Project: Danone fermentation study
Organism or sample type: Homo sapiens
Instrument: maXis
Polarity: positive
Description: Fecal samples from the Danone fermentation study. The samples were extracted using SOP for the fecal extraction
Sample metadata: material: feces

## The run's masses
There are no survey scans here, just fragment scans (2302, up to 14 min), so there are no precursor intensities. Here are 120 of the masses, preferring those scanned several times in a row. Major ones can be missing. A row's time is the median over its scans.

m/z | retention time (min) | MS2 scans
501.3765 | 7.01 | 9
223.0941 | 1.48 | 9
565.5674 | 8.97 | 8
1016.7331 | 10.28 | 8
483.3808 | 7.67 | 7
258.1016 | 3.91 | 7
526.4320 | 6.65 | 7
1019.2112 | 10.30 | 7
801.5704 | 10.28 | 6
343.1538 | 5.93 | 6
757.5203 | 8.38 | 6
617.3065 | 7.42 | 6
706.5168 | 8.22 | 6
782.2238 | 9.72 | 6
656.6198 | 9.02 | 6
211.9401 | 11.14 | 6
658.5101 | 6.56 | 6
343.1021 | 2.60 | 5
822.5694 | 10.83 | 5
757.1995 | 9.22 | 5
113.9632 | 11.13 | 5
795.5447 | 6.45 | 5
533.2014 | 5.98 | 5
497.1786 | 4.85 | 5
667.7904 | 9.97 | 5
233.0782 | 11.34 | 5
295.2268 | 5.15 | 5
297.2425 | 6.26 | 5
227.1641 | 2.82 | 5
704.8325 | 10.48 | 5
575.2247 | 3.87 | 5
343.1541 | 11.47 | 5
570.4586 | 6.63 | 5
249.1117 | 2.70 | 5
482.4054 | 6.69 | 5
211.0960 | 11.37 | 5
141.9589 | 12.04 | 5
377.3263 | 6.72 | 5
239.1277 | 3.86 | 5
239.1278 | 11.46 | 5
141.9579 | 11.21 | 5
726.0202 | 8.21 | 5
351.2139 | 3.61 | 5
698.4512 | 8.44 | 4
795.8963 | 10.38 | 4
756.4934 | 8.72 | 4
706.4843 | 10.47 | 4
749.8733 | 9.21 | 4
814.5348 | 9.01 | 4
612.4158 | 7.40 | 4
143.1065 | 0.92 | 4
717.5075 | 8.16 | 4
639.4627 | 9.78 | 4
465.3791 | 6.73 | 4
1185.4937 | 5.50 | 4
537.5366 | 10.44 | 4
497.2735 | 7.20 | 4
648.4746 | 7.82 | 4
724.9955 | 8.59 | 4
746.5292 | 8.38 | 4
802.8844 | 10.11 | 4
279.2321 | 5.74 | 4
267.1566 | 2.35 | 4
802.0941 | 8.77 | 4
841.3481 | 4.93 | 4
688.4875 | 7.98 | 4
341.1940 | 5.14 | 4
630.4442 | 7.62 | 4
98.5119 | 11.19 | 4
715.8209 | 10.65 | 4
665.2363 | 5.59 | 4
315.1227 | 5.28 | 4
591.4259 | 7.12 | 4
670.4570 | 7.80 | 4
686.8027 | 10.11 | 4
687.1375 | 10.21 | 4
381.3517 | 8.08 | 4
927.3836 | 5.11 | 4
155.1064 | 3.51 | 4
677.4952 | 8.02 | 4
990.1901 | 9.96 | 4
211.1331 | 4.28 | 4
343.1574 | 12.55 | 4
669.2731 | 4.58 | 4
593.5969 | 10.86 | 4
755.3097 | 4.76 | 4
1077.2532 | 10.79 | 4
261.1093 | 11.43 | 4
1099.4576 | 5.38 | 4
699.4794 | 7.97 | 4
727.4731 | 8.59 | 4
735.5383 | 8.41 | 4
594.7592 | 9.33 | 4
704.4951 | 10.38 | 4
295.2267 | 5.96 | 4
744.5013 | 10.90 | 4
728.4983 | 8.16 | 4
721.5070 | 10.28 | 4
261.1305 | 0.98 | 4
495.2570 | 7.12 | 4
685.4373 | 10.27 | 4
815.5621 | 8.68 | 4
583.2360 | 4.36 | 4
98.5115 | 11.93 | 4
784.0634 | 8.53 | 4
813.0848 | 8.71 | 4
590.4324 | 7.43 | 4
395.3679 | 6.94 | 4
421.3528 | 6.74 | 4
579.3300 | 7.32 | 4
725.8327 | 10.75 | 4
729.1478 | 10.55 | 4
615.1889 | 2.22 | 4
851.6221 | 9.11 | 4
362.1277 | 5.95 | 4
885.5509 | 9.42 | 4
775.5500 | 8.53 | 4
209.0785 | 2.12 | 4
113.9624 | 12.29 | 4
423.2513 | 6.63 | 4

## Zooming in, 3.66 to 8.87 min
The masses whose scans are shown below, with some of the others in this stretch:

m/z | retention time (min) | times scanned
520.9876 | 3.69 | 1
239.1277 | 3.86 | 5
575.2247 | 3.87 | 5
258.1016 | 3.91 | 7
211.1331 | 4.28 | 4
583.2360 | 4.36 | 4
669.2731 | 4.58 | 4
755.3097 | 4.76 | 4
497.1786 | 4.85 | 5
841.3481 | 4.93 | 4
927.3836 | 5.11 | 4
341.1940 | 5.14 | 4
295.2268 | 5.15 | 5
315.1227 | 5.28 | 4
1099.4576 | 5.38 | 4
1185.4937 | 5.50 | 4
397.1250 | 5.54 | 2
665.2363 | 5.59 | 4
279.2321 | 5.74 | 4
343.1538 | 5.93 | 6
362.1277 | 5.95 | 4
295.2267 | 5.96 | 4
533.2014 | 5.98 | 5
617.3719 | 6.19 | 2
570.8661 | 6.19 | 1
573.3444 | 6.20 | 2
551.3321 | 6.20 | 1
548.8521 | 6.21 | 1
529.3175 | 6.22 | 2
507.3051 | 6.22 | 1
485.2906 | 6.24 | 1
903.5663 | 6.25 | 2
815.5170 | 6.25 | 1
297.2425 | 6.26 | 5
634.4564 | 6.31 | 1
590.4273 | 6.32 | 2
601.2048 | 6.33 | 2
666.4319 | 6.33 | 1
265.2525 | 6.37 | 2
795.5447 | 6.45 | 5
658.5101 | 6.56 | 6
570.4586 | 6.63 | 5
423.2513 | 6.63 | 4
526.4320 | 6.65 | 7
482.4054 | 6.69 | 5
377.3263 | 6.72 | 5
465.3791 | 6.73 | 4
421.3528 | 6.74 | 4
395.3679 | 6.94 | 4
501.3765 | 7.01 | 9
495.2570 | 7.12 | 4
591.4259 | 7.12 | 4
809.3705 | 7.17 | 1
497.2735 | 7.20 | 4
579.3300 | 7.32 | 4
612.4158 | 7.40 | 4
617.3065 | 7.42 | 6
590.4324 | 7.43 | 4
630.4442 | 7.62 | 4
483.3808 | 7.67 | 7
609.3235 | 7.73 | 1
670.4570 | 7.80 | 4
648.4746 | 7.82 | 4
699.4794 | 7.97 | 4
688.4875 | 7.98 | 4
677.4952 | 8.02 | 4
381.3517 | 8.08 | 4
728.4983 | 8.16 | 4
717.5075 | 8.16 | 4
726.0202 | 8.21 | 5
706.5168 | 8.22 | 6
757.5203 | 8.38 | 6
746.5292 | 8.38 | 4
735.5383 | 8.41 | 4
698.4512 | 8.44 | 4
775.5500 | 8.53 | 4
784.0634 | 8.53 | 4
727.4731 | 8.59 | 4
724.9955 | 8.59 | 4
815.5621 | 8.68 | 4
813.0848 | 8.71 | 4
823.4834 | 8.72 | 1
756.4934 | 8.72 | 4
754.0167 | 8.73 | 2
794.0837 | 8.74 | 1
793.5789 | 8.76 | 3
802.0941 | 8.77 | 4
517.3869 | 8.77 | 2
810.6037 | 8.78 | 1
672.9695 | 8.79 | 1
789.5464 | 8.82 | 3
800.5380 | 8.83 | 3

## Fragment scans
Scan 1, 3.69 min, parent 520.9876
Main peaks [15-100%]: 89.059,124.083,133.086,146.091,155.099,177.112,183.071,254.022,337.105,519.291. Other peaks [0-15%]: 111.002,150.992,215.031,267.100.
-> Small ions: 89.059 C4H9O2+. Commonly read as 89.059 (polyethylene glycol unit), though other structures fit.

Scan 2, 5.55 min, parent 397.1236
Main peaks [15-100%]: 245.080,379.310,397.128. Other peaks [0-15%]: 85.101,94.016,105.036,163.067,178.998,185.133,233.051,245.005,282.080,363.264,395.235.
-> Best ion formula, uncertain: C20H22NaO7+. This scan alone may not settle the call. (p = 0.77).
Fragment ions: 85.101 C6H13+; 185.133 C14H17+; 245.005 C10H6NaO6+ (C10H16O lost); 245.080 C14H13O4+ (C6H9NaO3 lost); 397.128 C20H22NaO7+ (precursor)

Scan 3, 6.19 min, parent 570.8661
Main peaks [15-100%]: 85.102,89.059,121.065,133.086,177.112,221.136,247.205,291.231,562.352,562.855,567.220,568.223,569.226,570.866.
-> Small ions: 89.059 C4H9O2+, 85.102 C6H13+. Commonly read as 89.059 (polyethylene glycol unit), though other structures fit.

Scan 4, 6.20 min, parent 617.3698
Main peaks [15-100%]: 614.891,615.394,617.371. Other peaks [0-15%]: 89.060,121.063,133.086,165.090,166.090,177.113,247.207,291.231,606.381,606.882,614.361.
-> Small ions: 89.060 C4H9O2+. Commonly read as 89.060 (polyethylene glycol unit), though other structures fit.

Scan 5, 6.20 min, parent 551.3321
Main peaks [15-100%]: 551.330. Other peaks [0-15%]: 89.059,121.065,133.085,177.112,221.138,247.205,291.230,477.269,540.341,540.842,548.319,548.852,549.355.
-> Small ions: 121.065 C8H9O+, 89.059 C4H9O2+. Commonly read as 89.059 (polyethylene glycol unit), though other structures fit.

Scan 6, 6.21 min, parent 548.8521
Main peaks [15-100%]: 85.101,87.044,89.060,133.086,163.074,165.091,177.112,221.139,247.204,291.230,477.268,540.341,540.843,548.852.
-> Small ions: 133.086 C6H13O3+, 89.060 C4H9O2+, 87.044 C4H7O2+, 85.101 C6H13+. Commonly read as 133.086 (polyethylene glycol unit), 89.060 (polyethylene glycol unit), though other structures fit.

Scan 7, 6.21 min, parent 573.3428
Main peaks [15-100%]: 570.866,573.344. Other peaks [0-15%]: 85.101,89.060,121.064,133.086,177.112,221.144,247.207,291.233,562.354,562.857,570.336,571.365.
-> Small ions: 133.086 C6H13O3+, 89.060 C4H9O2+, 85.101 C6H13+. Commonly read as 133.086 (polyethylene glycol unit), 89.060 (polyethylene glycol unit), though other structures fit.

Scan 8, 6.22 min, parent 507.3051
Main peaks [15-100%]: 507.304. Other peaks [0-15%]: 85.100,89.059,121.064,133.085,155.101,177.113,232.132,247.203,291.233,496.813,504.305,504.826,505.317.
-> Small ions: 89.059 C4H9O2+, 85.100 C6H13+. Commonly read as 89.059 (polyethylene glycol unit), though other structures fit.

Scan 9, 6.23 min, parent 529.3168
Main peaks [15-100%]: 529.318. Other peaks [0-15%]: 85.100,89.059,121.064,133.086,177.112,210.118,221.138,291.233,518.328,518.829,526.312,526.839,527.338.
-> Best ion formula, uncertain: C31H45O7+. This scan alone may not settle the call.

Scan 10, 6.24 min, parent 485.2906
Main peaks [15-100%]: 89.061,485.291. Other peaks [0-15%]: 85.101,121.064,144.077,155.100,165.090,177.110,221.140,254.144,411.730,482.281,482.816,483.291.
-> Small ions: 85.101 C6H13+.

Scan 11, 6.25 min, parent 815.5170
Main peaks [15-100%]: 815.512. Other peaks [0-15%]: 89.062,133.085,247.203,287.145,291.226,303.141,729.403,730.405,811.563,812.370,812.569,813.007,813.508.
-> Best ion formula, uncertain: C41H76NaO14+. This ion alone may not settle the call.

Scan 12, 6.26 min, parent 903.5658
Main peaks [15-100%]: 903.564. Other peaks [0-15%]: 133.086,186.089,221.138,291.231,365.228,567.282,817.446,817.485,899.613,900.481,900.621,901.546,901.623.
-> Best ion formula, uncertain: C45H84NaO16+. This ion alone may not settle the call.

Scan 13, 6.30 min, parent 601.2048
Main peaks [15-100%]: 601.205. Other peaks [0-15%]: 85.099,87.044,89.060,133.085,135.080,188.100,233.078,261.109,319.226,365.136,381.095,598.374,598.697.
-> Best ion formula, uncertain: C32H34NaO10+. This scan alone may not settle the call.

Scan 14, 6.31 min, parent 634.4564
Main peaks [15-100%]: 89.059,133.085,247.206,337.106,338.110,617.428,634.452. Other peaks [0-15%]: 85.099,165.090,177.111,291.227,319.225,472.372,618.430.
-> Best ion formula, uncertain: C33H64NO10+. This scan alone may not settle the call.

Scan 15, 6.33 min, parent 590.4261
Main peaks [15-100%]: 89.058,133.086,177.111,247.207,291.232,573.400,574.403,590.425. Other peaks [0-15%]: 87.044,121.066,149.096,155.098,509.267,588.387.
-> C31H60NO9+; most likely C31H56O9 as [M+NH4]+. No structure assigned. (p = 0.73).
Fragment ions: 87.044 C4H7O2+; 149.096 C10H13O+; 291.232 C19H31O2+; 573.400 C31H57O9+ (NH3 lost); 590.425 C31H60NO9+ (precursor)
Possible structures for C31H56O9 [M+NH4]+ (probability): CCCCCCCCCc1ccc(OCCOCCOCCOCCOCCOCCOCCOCCO)cc1: 0.19; CCCCCCC(C)(C)c1ccc(OCCOCCOCCOCCOCCOCCOCCOCCO)cc1: 0.10; not listed: 0.71

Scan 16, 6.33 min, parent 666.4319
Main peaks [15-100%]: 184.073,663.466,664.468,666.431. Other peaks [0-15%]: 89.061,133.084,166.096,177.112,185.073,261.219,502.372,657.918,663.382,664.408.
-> Ion formula C33H65NO10P+; adduct and structure open. This scan alone may not settle the call.

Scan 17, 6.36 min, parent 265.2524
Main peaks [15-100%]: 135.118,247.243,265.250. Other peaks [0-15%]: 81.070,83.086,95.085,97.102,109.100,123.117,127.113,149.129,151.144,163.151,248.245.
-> Small ions: 123.117 C9H15+, 109.100 C8H13+, 97.102 C7H13+, 95.085 C7H11+, 83.086 C6H11+, 81.070 C6H9+.

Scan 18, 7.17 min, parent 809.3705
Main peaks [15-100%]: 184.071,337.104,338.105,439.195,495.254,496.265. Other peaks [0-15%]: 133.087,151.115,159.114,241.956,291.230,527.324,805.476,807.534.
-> No confident match or formula.

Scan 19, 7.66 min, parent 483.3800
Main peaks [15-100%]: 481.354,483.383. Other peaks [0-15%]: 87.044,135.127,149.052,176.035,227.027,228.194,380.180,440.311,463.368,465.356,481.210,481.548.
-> Best ion formula, uncertain: C30H52NaO3+. This scan alone may not settle the call.

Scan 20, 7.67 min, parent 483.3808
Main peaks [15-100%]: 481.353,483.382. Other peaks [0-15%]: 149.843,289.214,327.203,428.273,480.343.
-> Ion formula C30H52NaO3+; adduct and structure open. This scan alone may not settle the call.

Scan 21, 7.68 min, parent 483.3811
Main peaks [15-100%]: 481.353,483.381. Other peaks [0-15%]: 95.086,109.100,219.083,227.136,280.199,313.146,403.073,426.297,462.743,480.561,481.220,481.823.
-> Best ion formula, uncertain: C30H52NaO3+. This scan alone may not settle the call.

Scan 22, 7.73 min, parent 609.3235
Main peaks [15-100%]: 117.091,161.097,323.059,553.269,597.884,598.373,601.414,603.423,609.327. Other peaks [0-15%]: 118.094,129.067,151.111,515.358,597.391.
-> Small ions: 117.091 C6H13O2+.

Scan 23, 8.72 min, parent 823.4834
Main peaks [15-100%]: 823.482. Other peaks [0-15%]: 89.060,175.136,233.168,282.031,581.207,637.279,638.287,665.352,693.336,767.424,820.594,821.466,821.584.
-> Best ion formula, uncertain: C42H72NaO14+. This scan alone may not settle the call.

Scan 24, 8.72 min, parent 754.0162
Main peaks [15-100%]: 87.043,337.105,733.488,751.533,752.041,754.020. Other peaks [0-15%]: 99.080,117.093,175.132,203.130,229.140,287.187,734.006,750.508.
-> Small ions: 87.043 C4H7O2+.

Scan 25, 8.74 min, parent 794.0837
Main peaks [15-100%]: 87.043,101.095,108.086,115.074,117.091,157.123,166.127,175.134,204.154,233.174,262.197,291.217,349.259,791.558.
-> Small ions: 157.123 C9H17O2+, 117.091 C6H13O2+.

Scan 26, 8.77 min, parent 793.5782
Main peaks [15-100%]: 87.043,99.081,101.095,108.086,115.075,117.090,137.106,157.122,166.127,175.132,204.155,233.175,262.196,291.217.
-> Small ions: 99.081 C6H11O+, 87.043 C4H7O2+.

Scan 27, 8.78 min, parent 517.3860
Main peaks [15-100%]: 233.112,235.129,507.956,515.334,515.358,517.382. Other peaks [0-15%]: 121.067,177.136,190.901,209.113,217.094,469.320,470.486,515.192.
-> Ion formula C30H54NaO5+; adduct and structure open. This scan alone may not settle the call.

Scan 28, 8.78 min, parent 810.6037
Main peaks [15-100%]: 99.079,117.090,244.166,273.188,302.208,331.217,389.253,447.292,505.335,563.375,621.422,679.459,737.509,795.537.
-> No confident match or formula.

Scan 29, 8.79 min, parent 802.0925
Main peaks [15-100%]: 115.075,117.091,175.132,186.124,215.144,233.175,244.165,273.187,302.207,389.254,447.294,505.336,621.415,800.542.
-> No annotation.

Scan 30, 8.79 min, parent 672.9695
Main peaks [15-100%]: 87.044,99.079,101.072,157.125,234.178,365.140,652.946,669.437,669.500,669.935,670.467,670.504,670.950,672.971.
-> Small ions: 101.072 C4H9N2O+, 87.044 C4H7O2+.

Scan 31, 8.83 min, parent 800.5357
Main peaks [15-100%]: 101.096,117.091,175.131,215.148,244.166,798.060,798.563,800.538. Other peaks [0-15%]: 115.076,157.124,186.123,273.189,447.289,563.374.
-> Small ions: 115.076 C6H11O2+, 101.096 C6H13O+.

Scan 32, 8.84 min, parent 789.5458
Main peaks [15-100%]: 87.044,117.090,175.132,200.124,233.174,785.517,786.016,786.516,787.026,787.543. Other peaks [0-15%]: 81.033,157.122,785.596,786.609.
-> Small ions: 87.044 C4H7O2+.

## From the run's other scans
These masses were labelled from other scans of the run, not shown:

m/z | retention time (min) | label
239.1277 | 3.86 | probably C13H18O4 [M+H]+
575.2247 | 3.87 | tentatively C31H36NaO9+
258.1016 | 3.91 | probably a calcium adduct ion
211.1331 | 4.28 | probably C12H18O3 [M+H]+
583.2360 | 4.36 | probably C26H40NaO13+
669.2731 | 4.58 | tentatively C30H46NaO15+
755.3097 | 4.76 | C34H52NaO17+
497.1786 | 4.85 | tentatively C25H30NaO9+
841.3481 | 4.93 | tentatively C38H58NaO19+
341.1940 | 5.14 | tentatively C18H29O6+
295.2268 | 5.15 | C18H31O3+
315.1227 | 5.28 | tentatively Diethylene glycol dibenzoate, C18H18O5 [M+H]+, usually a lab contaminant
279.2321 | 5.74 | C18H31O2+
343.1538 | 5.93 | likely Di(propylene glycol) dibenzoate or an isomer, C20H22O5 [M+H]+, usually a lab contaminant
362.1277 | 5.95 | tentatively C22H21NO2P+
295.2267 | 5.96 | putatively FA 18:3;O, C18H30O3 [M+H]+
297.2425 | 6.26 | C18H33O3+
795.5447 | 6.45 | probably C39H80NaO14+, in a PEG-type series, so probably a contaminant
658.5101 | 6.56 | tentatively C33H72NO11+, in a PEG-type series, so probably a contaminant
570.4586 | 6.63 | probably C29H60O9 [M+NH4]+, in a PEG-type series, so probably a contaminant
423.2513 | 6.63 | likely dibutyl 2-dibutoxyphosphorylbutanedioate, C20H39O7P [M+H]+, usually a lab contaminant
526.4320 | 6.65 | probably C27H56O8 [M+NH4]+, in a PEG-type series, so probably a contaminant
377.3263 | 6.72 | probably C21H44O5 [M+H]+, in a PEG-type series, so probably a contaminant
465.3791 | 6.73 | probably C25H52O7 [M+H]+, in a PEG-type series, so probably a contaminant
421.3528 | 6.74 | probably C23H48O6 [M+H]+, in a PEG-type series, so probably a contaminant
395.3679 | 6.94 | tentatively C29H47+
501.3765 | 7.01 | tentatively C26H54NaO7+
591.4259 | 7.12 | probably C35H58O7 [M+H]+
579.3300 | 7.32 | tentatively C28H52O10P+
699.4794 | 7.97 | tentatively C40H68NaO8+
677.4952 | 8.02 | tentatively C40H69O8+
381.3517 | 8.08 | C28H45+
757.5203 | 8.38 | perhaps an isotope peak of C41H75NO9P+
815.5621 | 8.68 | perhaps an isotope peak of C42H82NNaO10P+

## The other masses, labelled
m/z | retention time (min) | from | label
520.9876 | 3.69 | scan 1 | unassigned
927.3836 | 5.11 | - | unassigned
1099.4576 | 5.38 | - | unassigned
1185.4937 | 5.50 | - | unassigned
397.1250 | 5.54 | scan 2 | tentatively C20H22NaO7+
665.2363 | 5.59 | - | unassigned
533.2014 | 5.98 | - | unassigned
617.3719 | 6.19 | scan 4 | unassigned
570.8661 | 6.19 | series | probably an ethoxylated polymer, in a series with steps of C2H4O
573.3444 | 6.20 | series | probably an ethoxylated polymer, in a series with steps of C2H4O
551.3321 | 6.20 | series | probably an ethoxylated polymer, in a series with steps of C2H4O
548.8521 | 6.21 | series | probably an ethoxylated polymer, in a series with steps of C2H4O
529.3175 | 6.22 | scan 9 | tentatively C31H45O7+, in a PEG-type series, so probably a contaminant
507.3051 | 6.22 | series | probably an ethoxylated polymer, in a series with steps of C2H4O
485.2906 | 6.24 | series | probably an ethoxylated polymer, in a series with steps of C2H4O
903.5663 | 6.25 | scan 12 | tentatively C45H84NaO16+
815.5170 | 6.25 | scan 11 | tentatively C41H76NaO14+
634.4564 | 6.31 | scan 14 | tentatively C33H64NO10+
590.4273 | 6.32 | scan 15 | probably C31H56O9 [M+NH4]+
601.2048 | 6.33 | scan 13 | tentatively C32H34NaO10+
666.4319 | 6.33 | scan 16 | probably C33H65NO10P+
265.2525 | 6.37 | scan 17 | unassigned
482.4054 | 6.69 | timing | probably [M+NH4]+ of the molecule that gives 465.3791 (C25H52O7), in a PEG-type series, so probably a contaminant
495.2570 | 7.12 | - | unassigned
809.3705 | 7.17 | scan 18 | unassigned
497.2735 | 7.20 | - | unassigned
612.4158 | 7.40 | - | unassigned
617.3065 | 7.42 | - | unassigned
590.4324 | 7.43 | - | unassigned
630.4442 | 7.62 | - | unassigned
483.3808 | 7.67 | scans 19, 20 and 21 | tentatively C30H52NaO3+
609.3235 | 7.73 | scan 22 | unassigned
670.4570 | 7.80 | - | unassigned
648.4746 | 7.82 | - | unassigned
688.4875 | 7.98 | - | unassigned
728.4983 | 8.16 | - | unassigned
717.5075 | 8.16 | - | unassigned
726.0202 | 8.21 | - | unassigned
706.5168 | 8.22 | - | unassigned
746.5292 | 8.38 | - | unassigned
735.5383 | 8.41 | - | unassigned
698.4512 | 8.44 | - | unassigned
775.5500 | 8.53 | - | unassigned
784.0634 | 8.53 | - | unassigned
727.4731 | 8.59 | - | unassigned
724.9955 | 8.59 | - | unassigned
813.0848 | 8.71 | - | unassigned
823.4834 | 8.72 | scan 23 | tentatively C42H72NaO14+
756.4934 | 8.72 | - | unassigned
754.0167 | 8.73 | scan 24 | unassigned
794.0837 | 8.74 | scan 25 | unassigned
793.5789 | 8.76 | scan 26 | unassigned
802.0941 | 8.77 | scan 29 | unassigned
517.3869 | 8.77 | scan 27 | probably C30H54NaO5+
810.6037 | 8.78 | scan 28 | unassigned
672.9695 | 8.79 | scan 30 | unassigned
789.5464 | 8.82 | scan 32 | unassigned
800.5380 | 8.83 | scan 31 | unassigned

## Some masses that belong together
- At 6.73 min, 2 masses probably come from one molecule, C25H52O7, in a PEG-type series, so probably a contaminant: 465.3791 [M+H]+ and 482.4054 [M+NH4]+.